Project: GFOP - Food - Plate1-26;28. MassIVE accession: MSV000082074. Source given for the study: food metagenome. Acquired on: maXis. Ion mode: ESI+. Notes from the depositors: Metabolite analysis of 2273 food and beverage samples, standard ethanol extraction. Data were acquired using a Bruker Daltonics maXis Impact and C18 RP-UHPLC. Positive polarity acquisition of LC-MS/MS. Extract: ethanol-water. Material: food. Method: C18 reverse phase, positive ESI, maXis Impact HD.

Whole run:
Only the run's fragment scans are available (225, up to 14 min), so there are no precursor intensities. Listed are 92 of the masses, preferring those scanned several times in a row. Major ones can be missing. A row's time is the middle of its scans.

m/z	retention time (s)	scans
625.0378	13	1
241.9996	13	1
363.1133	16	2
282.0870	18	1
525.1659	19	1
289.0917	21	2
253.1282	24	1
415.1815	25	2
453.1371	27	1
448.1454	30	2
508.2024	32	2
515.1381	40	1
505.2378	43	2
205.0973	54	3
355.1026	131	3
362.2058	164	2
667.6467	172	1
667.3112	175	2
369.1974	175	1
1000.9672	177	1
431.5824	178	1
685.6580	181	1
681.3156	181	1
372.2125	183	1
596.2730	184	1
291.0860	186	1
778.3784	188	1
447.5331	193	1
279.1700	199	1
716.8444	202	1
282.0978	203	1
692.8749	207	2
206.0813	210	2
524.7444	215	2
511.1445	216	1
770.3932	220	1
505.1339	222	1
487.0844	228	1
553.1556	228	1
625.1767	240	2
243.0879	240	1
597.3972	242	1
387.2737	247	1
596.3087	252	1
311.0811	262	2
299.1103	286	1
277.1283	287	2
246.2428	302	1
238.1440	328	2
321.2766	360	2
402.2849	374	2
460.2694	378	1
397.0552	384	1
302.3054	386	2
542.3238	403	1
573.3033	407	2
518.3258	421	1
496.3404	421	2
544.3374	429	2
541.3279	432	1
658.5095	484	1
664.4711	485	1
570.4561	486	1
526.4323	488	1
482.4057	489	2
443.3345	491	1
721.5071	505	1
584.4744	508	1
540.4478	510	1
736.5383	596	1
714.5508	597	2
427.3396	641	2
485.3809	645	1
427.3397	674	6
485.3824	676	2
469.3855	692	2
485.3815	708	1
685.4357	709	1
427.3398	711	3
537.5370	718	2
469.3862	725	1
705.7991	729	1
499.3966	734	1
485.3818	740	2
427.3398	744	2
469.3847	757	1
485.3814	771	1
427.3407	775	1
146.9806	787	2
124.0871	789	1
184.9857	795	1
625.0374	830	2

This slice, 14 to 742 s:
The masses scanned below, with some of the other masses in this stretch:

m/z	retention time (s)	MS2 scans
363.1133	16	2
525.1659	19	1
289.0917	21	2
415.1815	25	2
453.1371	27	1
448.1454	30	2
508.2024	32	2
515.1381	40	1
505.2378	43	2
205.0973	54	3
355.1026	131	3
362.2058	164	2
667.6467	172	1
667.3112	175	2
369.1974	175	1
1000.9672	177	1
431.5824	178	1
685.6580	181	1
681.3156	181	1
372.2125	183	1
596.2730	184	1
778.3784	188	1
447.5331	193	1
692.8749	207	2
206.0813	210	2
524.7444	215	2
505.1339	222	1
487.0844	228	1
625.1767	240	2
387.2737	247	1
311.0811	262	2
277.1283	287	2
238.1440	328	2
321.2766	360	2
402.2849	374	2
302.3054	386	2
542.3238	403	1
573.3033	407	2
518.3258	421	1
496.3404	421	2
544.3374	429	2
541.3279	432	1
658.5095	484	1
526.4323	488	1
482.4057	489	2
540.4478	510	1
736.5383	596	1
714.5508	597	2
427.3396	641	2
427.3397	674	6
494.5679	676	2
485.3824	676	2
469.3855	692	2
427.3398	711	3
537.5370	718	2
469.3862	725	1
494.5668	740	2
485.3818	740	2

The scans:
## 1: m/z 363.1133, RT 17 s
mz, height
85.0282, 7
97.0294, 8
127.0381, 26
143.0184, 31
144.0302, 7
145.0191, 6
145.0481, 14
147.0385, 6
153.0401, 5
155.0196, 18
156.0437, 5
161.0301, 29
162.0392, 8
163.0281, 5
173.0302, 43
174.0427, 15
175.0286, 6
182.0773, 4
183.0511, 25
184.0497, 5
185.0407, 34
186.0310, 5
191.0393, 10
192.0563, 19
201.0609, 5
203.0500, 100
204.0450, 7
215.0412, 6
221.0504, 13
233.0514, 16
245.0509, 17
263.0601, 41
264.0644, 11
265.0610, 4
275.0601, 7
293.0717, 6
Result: Losses from the precursor: C6H12O6 to 183.0511. By mass alone: 85.0282 C4H5O2+. Formula: undetermined. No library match.

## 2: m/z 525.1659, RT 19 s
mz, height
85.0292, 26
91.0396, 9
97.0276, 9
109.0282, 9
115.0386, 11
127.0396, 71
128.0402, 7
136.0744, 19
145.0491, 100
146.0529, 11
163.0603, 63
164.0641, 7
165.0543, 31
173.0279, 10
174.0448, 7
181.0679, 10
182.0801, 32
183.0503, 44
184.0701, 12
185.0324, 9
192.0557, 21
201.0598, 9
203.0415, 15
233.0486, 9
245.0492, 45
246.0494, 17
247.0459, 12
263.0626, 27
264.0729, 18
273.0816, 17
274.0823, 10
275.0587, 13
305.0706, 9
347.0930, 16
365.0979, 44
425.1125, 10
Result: By mass alone: 163.0603 C6H11O5+, 127.0396 C6H7O3+, 115.0386 C5H7O3+, 91.0396 C3H7O3+, 85.0292 C4H5O2+. Formula: undetermined. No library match.

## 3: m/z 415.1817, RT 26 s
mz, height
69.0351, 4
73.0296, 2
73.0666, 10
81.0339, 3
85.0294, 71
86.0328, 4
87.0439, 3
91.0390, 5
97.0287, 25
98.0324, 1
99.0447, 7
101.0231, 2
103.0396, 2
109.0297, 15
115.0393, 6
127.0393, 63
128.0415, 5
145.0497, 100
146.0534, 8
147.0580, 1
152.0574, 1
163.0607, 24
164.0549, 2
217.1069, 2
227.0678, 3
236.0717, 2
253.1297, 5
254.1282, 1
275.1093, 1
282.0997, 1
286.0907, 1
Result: Ion C16H31O12+, likely [M+H]+ of C16H30O12; structure open.
Peak formulas, by exact mass:
- m/z 163.0607 C6H11O5+
- m/z 145.0497 C6H9O4+
- m/z 127.0393 C6H7O3+
- m/z 115.0393 C5H7O3+
- m/z 99.0447 C5H7O2+
- m/z 97.0287 C5H5O2+
- m/z 91.0390 C3H7O3+
- m/z 85.0294 C4H5O2+

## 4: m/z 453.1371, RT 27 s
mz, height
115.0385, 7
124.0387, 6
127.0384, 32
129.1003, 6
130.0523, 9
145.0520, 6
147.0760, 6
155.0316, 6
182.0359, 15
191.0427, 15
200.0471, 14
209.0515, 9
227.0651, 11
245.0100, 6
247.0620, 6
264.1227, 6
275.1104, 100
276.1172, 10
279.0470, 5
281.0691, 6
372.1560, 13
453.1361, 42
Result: Elutes with scan 3, and together they fit one molecule, C16H30O12, as [M+H]+ there and [M+K]+ here. So this ion is probably C16H30KO12+.

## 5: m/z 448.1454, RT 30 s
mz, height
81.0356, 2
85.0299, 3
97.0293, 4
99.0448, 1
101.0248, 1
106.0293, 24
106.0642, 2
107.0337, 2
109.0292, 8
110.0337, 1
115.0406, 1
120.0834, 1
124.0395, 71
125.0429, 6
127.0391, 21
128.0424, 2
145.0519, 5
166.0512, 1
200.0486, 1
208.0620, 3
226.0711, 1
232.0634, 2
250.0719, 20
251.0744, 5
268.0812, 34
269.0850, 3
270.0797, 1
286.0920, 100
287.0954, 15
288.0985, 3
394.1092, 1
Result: Ion C18H26NO12+, likely [M+H]+ of C18H25NO12; structure open.
Peak formulas, by exact mass:
- m/z 286.0920 C12H16NO7+
- m/z 268.0812 C12H14NO6+
- m/z 250.0719 C12H12NO5+
- m/z 127.0391 C6H7O3+
- m/z 124.0395 C6H6NO2+
- m/z 109.0292 C6H5O2+
- m/z 106.0293 C6H4NO+
- m/z 97.0293 C5H5O2+
Ranked candidates for C18H25NO12 [M+H]+:
- O=C(OCC1OC(OC2(CO)OC(CO)C(O)C2O)C(O)C(O)C1O)c1cccnc1 (in silico), p=0.16
- O=C(OCC1OC(OC2OC(CO)C(O)C(O)C2O)C(O)C(O)C1O)c1cccnc1 (in silico), p=0.05
- other, p=0.79

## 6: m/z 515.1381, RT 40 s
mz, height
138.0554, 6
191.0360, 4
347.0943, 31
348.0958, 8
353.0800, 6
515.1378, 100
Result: Ion C20H28NaO14+, likely [M+Na]+ of C20H28O14; structure open.
Peak formulas, by exact mass:
- m/z 515.1378 precursor
- m/z 347.0943 C12H20NaO10+

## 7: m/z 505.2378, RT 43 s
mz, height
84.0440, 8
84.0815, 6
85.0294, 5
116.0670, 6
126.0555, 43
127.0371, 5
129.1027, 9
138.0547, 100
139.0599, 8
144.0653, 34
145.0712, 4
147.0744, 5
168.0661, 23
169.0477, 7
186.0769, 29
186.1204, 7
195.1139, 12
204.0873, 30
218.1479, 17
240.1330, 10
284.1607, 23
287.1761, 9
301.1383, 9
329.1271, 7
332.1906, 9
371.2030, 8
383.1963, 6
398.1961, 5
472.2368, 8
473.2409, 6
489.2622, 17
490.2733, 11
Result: By mass alone: 168.0661 C8H10NO3+, 144.0653 C6H10NO3+, 129.1027 C6H13N2O+, 126.0555 C6H8NO2+, 84.0815 C5H10N+, 84.0440 C4H6NO+. Formula: undetermined. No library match.

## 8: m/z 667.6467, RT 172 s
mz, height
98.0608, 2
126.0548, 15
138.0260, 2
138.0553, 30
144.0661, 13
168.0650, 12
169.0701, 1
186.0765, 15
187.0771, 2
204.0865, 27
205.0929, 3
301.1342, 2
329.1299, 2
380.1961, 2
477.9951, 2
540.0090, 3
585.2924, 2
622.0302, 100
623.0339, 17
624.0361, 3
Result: By mass alone: 144.0661 C6H10NO3+, 138.0553 C7H8NO2+. Formula: undetermined. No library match.

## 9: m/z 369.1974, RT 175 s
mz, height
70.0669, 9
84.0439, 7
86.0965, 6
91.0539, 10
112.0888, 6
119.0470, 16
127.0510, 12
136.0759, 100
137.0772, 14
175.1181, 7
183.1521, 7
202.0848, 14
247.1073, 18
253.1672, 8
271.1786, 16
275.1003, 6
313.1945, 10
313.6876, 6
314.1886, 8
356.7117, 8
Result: By mass alone: 136.0759 C8H10NO+, 91.0539 C7H7+, 86.0965 C5H12N+, 84.0439 C4H6NO+. Formula: undetermined. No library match.

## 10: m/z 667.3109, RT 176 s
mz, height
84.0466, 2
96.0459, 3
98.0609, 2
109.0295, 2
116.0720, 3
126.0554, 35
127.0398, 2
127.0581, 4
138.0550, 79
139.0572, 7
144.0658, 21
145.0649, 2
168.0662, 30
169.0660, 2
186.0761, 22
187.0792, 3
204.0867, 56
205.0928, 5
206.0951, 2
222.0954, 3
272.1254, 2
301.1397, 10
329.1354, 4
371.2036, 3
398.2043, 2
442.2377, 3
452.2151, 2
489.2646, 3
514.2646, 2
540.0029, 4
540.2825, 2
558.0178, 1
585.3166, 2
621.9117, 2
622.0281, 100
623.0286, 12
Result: By mass alone: 168.0662 C8H10NO3+, 144.0658 C6H10NO3+, 138.0550 C7H8NO2+, 126.0554 C6H8NO2+. Formula: undetermined. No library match.

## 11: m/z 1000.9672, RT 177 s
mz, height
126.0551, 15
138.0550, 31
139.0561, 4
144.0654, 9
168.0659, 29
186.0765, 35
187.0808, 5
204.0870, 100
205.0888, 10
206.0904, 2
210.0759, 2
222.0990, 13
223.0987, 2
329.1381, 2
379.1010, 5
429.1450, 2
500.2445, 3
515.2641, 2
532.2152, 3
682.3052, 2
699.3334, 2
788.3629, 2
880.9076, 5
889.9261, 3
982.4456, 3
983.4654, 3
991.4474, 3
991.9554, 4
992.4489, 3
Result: By mass alone: 168.0659 C8H10NO3+, 144.0654 C6H10NO3+, 138.0550 C7H8NO2+, 126.0551 C6H8NO2+. Formula: undetermined. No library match.

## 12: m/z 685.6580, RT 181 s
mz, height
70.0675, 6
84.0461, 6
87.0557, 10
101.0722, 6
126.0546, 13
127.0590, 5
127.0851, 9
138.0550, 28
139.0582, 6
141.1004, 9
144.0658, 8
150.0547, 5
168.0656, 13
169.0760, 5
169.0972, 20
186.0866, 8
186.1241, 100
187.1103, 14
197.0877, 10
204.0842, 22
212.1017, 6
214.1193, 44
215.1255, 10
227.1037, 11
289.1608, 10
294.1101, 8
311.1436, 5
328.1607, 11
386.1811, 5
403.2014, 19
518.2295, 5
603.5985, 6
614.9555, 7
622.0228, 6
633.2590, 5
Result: By mass alone: 169.0972 C8H13N2O2+, 168.0656 C8H10NO3+, 144.0658 C6H10NO3+, 138.0550 C7H8NO2+, 87.0557 C3H7N2O+. Formula: undetermined. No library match.

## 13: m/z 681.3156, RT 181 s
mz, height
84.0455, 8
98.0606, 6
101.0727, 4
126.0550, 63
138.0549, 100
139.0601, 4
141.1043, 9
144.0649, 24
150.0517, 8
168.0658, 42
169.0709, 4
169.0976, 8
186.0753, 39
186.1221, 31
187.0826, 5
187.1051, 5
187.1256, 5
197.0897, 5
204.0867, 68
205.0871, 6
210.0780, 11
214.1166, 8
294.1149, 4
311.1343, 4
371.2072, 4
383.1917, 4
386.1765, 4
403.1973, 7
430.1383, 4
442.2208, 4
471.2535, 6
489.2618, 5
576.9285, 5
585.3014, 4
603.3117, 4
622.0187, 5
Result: By mass alone: 169.0976 C8H13N2O2+, 168.0658 C8H10NO3+, 138.0549 C7H8NO2+, 126.0550 C6H8NO2+, 98.0606 C5H8NO+. Formula: undetermined. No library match.

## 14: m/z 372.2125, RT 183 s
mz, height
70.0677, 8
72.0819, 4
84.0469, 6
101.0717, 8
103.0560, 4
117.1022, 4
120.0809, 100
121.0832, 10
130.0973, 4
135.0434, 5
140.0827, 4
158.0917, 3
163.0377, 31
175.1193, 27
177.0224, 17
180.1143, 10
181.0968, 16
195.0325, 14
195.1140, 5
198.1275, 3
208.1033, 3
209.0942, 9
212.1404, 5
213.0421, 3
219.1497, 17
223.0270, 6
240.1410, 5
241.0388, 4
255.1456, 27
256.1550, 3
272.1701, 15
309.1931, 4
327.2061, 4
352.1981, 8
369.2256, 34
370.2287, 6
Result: By mass alone: 120.0809 C8H10N+, 101.0717 C4H9N2O+. Formula: undetermined. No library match.

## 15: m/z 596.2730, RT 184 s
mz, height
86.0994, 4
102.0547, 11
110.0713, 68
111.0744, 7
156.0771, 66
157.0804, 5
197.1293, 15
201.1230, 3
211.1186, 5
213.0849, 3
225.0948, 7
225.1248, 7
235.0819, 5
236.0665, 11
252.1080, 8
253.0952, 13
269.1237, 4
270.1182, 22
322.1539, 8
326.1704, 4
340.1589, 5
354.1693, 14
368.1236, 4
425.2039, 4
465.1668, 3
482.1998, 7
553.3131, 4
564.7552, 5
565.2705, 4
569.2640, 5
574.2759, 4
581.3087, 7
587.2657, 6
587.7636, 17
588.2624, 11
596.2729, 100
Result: By mass alone: 156.0771 C6H10N3O2+, 110.0713 C5H8N3+, 102.0547 C4H8NO2+. Formula: undetermined. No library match.

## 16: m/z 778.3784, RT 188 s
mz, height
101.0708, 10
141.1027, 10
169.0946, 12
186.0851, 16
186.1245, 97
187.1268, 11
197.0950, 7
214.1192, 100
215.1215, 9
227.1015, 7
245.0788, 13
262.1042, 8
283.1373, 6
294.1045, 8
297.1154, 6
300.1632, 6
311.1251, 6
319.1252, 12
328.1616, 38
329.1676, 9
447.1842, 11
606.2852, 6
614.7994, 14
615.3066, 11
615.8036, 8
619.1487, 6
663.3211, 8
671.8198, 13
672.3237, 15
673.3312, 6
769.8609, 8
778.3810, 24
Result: By mass alone: 141.1027 C7H13N2O+, 101.0708 C4H9N2O+. Formula: undetermined. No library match.

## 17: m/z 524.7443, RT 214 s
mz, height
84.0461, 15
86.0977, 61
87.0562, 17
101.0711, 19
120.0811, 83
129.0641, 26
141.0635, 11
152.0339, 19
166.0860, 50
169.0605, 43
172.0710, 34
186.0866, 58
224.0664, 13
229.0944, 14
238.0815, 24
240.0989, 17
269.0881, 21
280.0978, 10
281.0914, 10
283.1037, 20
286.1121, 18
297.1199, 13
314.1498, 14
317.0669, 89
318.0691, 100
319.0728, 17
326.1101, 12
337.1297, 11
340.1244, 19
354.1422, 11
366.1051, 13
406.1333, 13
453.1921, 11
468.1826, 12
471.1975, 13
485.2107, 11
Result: By mass alone: 169.0605 C7H9N2O3+, 120.0811 C8H10N+, 101.0711 C4H9N2O+. Formula: undetermined. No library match.

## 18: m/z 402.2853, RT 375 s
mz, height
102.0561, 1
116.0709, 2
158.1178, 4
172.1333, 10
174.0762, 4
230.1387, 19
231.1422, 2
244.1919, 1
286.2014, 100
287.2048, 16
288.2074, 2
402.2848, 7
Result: Tentatively butyl 3-[bis(3-butoxy-3-oxopropyl)amino]propanoate, CCCCOC(=O)CCN(CCC(=O)OCCCC)CCC(=O)OCCCC (C21H39NO6, [M+H]+).
Peak formulas, by exact mass:
- m/z 402.2848 precursor
- m/z 286.2014 C15H28NO4+
- m/z 230.1387 C11H20NO4+
- m/z 172.1333 C9H18NO2+
Ranked candidates for C21H39NO6 [M+H]+:
- butyl 3-[bis(3-butoxy-3-oxopropyl)amino]propanoate, CCCCOC(=O)CCN(CCC(=O)OCCCC)CCC(=O)OCCCC, p=0.54
- CC(C)COC(=O)CCN(CCC(=O)OCC(C)C)CCC(=O)OCC(C)C, p=0.09
- other, p=0.37

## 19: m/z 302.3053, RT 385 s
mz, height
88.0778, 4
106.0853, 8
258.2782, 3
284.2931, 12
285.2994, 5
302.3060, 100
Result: Ion formula C18H40NO2+; adduct and structure open.

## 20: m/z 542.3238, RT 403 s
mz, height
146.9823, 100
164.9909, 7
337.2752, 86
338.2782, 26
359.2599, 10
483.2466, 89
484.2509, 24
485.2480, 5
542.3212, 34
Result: Ion C26H50NNaO7P+, likely [M+Na]+ of C26H50NO7P; structure open. Likely class: Glycerophospholipids.
Peak formulas, by exact mass:
- m/z 542.3212 precursor
- m/z 359.2599 C23H35O3+
- m/z 337.2752 C21H37O3+
- m/z 146.9823 C2H5NaO4P+

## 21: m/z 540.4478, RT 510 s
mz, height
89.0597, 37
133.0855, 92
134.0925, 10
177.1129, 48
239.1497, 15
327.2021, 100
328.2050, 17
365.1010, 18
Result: [M+NH4]+ of C28H58O8; a weak lead is CCCCCCCCCCCCCCOCCOCCOCCOCCOCCOCCOCCO or something close to it. Likely class: Organooxygen compounds.
Peak formulas, by exact mass:
- m/z 327.2021 C14H31O8+
- m/z 239.1497 C10H23O6+

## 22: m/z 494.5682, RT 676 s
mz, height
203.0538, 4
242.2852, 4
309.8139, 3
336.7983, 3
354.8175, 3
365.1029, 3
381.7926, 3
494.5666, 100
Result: Ion formula probably C34H72N+. This scan alone may not settle the call.

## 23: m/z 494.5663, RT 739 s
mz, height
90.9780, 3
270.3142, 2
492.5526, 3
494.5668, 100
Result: Ion formula C34H72N+; adduct and structure open.

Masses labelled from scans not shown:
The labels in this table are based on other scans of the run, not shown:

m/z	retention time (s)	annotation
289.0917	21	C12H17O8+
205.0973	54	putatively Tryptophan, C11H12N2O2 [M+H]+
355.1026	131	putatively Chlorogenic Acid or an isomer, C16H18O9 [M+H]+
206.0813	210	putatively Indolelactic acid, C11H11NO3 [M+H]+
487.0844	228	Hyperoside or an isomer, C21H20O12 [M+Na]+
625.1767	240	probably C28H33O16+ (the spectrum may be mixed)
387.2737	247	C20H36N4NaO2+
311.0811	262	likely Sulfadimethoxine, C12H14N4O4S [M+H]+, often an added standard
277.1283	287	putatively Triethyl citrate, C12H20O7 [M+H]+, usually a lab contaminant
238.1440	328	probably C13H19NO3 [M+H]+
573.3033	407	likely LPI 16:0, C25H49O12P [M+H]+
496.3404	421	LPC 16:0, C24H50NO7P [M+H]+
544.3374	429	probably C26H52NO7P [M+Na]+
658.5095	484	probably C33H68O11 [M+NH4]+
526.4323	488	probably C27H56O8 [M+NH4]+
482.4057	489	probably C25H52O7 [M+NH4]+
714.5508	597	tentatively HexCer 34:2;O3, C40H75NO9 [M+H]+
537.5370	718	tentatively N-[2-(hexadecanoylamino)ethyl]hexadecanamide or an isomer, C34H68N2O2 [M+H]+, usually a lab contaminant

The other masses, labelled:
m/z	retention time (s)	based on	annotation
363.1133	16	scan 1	not assigned
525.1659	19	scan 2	not assigned
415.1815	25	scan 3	probably C16H30O12 [M+H]+
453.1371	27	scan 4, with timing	probably [M+K]+ of the molecule that gives 415.1815 (C16H30O12)
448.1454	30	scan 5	probably C18H25NO12 [M+H]+
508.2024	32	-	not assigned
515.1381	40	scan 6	probably C20H28O14 [M+Na]+
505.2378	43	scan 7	not assigned
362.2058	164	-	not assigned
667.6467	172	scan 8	not assigned
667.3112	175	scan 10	not assigned
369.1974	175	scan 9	not assigned
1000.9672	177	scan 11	not assigned
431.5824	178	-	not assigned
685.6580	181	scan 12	not assigned
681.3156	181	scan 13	not assigned
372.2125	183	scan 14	not assigned
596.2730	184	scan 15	not assigned
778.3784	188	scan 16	not assigned
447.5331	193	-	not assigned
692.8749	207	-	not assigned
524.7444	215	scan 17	not assigned
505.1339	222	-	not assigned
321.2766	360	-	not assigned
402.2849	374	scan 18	tentatively butyl 3-[bis(3-butoxy-3-oxopropyl)amino]propanoate, C21H39NO6 [M+H]+, usually a lab contaminant
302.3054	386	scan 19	probably C18H40NO2+
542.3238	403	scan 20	probably C26H50NO7P [M+Na]+
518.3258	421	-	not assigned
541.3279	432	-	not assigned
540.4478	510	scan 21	tentatively CCCCCCCCCCCCCCOCCOCCOCCOCCOCCOCCOCCO or an isomer, C28H58O8 [M+NH4]+, usually a lab contaminant
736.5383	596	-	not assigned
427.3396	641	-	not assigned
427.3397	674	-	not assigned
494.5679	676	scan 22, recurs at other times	tentatively C34H72N+ (perhaps background, or a peak's tail)
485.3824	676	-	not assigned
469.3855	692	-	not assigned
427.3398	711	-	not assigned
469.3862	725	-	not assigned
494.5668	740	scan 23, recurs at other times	probably C34H72N+ (perhaps background, or a peak's tail)
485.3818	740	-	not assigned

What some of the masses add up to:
- At 25 s, 2 masses probably come from one molecule, C16H30O12: 415.1815 [M+H]+ and 453.1371 [M+K]+.